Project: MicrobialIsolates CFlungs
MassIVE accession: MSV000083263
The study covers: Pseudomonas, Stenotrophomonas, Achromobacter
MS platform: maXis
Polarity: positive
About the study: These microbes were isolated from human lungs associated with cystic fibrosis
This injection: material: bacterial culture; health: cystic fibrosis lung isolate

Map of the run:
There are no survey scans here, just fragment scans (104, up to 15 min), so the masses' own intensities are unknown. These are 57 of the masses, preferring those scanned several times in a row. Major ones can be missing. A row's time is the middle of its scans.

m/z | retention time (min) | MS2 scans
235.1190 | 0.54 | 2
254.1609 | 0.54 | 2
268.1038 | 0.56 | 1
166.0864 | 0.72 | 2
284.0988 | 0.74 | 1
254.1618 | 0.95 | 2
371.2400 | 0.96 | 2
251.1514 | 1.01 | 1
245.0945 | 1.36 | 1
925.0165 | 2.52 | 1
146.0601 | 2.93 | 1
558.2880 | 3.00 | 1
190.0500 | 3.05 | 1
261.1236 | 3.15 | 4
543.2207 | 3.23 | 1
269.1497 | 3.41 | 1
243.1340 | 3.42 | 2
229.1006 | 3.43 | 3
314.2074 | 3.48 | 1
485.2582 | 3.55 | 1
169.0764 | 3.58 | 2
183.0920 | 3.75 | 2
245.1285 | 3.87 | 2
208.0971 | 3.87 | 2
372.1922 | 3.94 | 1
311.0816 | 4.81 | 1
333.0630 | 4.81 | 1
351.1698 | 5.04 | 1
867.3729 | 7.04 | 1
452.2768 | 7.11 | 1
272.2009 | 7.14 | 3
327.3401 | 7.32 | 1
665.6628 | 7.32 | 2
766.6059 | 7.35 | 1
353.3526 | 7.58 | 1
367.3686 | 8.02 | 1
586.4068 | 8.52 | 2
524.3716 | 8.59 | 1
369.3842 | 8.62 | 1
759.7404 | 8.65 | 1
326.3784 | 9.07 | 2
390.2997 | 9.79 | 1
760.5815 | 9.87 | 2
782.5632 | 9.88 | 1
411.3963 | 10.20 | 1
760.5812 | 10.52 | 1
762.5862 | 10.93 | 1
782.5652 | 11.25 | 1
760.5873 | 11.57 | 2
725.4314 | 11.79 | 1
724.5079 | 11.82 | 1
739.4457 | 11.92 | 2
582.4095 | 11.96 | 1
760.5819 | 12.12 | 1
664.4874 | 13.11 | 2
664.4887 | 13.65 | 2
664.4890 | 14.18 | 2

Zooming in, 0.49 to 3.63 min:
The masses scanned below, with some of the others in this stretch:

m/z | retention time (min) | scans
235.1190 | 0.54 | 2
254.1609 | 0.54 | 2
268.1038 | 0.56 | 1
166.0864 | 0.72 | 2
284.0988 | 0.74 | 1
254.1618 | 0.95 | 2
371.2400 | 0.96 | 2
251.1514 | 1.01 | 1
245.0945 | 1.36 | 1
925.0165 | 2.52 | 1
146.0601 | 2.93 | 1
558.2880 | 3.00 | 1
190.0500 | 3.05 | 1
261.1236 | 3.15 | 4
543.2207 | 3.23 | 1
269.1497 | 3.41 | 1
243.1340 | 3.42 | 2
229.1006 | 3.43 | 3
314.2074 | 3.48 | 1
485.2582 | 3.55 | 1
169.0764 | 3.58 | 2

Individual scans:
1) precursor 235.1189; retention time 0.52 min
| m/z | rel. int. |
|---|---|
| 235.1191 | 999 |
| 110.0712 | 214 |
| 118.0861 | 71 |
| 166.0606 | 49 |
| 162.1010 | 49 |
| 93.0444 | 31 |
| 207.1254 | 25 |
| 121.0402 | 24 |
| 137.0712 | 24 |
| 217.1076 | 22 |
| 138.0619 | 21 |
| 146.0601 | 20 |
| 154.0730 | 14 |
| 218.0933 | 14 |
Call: Ion formula C11H15N4O2+; adduct and structure open. (p = 1.00). Likely class: Carboxylic acids and derivatives.
Peak assignments: 235.1191 C11H15N4O2+ precursor; 218.0933 C11H12N3O2+; 217.1076 C11H13N4O+; 207.1254 C10H15N4O+; 166.0606 C7H8N3O2+; 146.0601 C9H8NO+; 137.0712 C7H9N2O+; 121.0402 C6H5N2O+; 118.0861 C5H12NO2+; 110.0712 C5H8N3+; 93.0444 C5H5N2+

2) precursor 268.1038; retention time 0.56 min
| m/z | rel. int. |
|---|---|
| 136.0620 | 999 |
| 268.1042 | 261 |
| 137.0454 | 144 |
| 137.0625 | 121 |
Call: Best structure, with high confidence: Adenosine, Nc1ncnc2c1ncn2C1OC(CO)C(O)C1O (C10H13N5O4, [M+H]+). (p = 0.92). Likely class: Purine nucleosides.
Peak assignments: 268.1042 C10H14N5O4+ precursor; 137.0454 C5H5N4O+; 136.0620 C5H6N5+ protonated adenine
Possible structures for C10H13N5O4 [M+H]+ (probability): Adenosine, Nc1ncnc2c1ncn2C1OC(CO)C(O)C1O (0.92); none of these (0.08)

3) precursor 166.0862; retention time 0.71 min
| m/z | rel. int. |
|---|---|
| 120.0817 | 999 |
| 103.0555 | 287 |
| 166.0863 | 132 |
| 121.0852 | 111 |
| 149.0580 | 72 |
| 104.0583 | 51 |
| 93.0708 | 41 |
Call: Level 2: Phenylalanine | C9H11NO2 | [M+H]+ | NC(Cc1ccccc1)C(=O)O. Class: Organic acids and derivatives / Carboxylic acids and derivatives.
Peak assignments: 166.0863 C9H12NO2+ precursor; 120.0817 C8H10N+; 103.0555 C8H7+; 93.0708 C7H9+

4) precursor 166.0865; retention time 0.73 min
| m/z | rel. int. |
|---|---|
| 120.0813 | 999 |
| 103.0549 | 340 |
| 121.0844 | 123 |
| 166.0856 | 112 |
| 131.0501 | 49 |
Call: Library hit: Phenylalanine; C9H11NO2; [M+H]+; NC(Cc1ccccc1)C(=O)O. Class: Organic acids and derivatives > Carboxylic acids and derivatives.
Peak assignments: 166.0856 C9H12NO2+ precursor; 131.0501 C9H7O+; 120.0813 C8H10N+; 103.0549 C8H7+

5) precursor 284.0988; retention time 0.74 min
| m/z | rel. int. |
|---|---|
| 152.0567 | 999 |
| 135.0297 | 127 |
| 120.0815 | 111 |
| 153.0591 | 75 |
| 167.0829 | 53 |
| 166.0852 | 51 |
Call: Ion C10H14N5O5+, likely [M+H]+ of C10H13N5O5; structure open. (p = 0.96). Likely class: Purine nucleosides.
Peak assignments: 167.0829 C8H11N2O2+; 152.0567 C5H6N5O+; 120.0815 C8H10N+
Possible structures for C10H13N5O5 [M+H]+ (probability): Guanosine, Nc1nc2c(ncn2C2OC(CO)C(O)C2O)c(=O)[nH]1 (0.42); none of these (0.58)

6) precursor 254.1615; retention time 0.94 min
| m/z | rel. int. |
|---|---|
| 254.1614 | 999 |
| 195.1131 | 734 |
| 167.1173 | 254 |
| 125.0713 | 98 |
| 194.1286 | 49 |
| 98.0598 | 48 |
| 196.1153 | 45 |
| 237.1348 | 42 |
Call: Ion formula C11H20N5O2+; adduct and structure open. (p = 1.00). Likely class: Carboxylic acids and derivatives.
Peak assignments: 254.1614 C11H20N5O2+ precursor; 237.1348 C11H17N4O2+; 195.1131 C10H15N2O2+; 194.1286 C10H16N3O+; 167.1173 C9H15N2O+; 125.0713 C6H9N2O+; 98.0598 C5H8NO+

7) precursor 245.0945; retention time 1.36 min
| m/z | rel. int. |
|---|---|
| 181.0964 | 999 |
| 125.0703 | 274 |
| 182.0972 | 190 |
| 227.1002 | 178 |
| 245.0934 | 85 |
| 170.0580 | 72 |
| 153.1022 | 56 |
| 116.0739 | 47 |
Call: [M+H]+ of C10H16N2O3S; a weak lead is Cyclo(L-Pro-OMet), C[S+]([O-])CCC1NC(=O)C2CCCN2C1=O or something close to it. (p = 0.62). Likely class: Carboxylic acids and derivatives.
Peak assignments: 245.0934 C10H17N2O3S+ precursor; 181.0964 C9H13N2O2+; 153.1022 C8H13N2O+; 125.0703 C6H9N2O+

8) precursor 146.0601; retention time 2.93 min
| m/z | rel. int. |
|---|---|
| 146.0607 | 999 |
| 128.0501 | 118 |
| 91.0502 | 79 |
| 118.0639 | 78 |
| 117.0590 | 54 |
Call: Ion formula probably C9H8NO+. (p = 0.84).
Peak assignments: 146.0607 C9H8NO+ precursor; 128.0501 C9H6N+; 118.0639 C8H8N+

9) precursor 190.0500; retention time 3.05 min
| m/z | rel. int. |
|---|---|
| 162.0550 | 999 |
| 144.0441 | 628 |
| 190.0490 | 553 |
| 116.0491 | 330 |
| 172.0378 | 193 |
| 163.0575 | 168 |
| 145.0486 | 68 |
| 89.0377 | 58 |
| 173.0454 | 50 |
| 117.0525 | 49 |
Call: Putatively Kynurenic acid (C10H7NO3, [M+H]+): O=C(O)c1cc(O)c2ccccc2n1. Compound class: Organoheterocyclic compounds > Quinolines and derivatives.
Peak assignments: 190.0490 C10H8NO3+ precursor; 172.0378 C10H6NO2+; 162.0550 C9H8NO2+; 144.0441 C9H6NO+; 116.0491 C8H6N+; 89.0377 C7H5+

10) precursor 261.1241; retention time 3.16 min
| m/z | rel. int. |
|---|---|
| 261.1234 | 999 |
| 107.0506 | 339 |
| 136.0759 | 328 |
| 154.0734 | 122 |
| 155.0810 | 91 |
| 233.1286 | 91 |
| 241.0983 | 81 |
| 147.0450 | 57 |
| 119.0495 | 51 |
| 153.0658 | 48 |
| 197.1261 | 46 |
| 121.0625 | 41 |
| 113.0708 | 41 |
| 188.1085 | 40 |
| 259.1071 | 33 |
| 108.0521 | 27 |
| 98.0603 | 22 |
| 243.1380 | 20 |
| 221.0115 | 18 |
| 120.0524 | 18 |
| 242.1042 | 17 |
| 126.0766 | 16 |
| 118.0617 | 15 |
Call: Level 3: C14H16N2O3 | [M+H]+ | cyclo(tyrosyl-prolyl) or isomer | O=C1C(Cc2ccc(O)cc2)N=C(O)C2CCCN12. Compound class: Carboxylic acids and derivatives.
Peak assignments: 261.1234 C14H17N2O3+ precursor; 233.1286 C13H17N2O2+; 188.1085 C12H14NO+; 155.0810 C7H11N2O2+; 153.0658 C7H9N2O2+; 147.0450 C9H7O2+; 136.0759 C8H10NO+; 119.0495 C8H7O+; 113.0708 C5H9N2O+; 107.0506 C7H7O+; 98.0603 C5H8NO+

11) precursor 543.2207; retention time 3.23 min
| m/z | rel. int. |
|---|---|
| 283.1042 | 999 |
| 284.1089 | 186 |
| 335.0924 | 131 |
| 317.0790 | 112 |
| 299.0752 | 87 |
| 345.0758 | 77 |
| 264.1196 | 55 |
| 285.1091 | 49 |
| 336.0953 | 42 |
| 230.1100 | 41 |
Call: Appears at about the same time as scan 10, and together they fit one molecule, C14H16N2O3, as [M+H]+ there and [2M+Na]+ here. So this ion is probably C28H32N4NaO6+.
Peak assignments: 230.1100 C7H17N3NaO4+

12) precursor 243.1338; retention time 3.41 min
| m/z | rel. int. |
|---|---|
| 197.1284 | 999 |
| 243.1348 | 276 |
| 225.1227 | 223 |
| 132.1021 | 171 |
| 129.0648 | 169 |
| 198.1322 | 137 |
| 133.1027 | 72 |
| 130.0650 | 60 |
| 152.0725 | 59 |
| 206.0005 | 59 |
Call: [M+H]+ of C11H18N2O4; a weak lead is Pyroglutamylleucine, CC(C)CC(NC(=O)C1CCC(=O)N1)C(=O)O or something close to it. (p = 0.51). Likely class: Carboxylic acids and derivatives.
Peak assignments: 243.1348 C11H19N2O4+ precursor; 225.1227 C11H17N2O3+; 197.1284 C10H17N2O2+; 132.1021 C6H14NO2+; 130.0650 C9H8N+; 129.0648 C5H9N2O2+
Possible structures for C11H18N2O4 [M+H]+ (probability): Pyroglutamylleucine, CC(C)CC(NC(=O)C1CCC(=O)N1)C(=O)O (0.43); PyroglutamylIsoleucine, CCC(C)C(NC(=O)C1CCC(=O)N1)C(=O)O (0.09); none of these (0.48)

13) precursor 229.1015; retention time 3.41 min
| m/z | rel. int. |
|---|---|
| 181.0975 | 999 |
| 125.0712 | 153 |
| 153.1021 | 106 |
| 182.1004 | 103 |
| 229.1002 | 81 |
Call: [M+H]+ of C10H16N2O2S; a weak lead is cyclo(methionylpropyl), CSCCC1NC(=O)C2CCCN2C1=O or something close to it. (p = 0.59).
Peak assignments: 229.1002 C10H17N2O2S+ precursor; 181.0975 C9H13N2O2+; 153.1021 C8H13N2O+; 125.0712 C6H9N2O+

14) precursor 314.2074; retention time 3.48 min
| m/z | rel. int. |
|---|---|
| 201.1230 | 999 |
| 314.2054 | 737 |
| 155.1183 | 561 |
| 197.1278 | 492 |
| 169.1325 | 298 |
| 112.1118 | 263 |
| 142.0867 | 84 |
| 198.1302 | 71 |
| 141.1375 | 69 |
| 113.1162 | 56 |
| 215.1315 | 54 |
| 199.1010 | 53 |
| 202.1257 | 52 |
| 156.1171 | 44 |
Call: Ion C15H28N3O4+, likely [M+H]+ of C15H27N3O4; structure open. (p = 0.70). Likely class: Carboxylic acids and derivatives.
Peak assignments: 314.2054 C15H28N3O4+ precursor; 201.1230 C9H17N2O3+; 197.1278 C10H17N2O2+; 169.1325 C9H17N2O+; 155.1183 C8H15N2O+; 142.0867 C7H12NO2+; 141.1375 C8H17N2+; 112.1118 C7H14N+

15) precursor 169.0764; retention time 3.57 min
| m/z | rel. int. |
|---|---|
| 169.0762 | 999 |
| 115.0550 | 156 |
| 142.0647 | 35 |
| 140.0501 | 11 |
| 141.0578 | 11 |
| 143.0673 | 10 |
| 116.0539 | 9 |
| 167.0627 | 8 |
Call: [M+H]+ of C11H8N2; best candidate, uncertain: Norharman, c1ccc2c(c1)[nH]c1cnccc12. (p = 0.63). Likely class: Indoles and derivatives.
Peak assignments: 169.0762 C11H9N2+ precursor; 142.0647 C10H8N+; 140.0501 C10H6N+; 115.0550 C9H7+
Possible structures for C11H8N2 [M+H]+ (probability): Norharman, c1ccc2c(c1)[nH]c1cnccc12 (0.63); Carboline, c1ccc2c(c1)[nH]c1ncccc12 (0.04); none of these (0.33)

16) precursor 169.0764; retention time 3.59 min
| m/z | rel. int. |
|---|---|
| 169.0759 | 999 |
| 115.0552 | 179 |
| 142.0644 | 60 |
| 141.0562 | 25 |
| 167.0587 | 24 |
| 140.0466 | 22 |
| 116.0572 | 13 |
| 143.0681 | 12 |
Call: Ion C11H9N2+, likely [M+H]+ of C11H8N2; structure open. (p = 0.91). Likely class: Indoles and derivatives.
Peak assignments: 169.0759 C11H9N2+ precursor; 142.0644 C10H8N+; 115.0552 C9H7+

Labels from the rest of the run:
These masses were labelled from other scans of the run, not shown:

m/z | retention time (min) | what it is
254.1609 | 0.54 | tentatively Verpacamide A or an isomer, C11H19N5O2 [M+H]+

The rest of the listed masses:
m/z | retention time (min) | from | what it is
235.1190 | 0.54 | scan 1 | C11H15N4O2+
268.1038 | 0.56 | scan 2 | Adenosine, C10H13N5O4 [M+H]+
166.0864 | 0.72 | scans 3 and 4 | putatively Phenylalanine, C9H11NO2 [M+H]+
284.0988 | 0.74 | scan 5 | probably C10H13N5O5 [M+H]+
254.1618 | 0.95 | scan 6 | C11H20N5O2+
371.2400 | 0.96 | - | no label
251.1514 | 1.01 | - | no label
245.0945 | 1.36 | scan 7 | tentatively Cyclo(L-Pro-OMet) or an isomer, C10H16N2O3S [M+H]+
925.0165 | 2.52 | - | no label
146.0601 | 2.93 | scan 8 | tentatively C9H8NO+
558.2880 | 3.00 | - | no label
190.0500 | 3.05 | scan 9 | putatively Kynurenic acid, C10H7NO3 [M+H]+
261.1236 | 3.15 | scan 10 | tentatively cyclo(tyrosyl-prolyl) or an isomer, C14H16N2O3 [M+H]+
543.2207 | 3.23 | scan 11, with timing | probably [2M+Na]+ of the molecule that gives 261.1236 (tentatively cyclo(tyrosyl-prolyl) or an isomer)
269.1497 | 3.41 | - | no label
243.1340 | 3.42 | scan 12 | tentatively Pyroglutamylleucine or an isomer, C11H18N2O4 [M+H]+
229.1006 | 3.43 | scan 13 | tentatively cyclo(methionylpropyl) or an isomer, C10H16N2O2S [M+H]+
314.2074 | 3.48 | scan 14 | probably C15H27N3O4 [M+H]+
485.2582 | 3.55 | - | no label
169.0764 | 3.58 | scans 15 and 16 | tentatively Norharman, C11H8N2 [M+H]+

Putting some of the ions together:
- At 3.15 min, 2 masses probably come from one molecule, tentatively cyclo(tyrosyl-prolyl) or an isomer (C14H16N2O3): 261.1236 [M+H]+ and 543.2207 [2M+Na]+.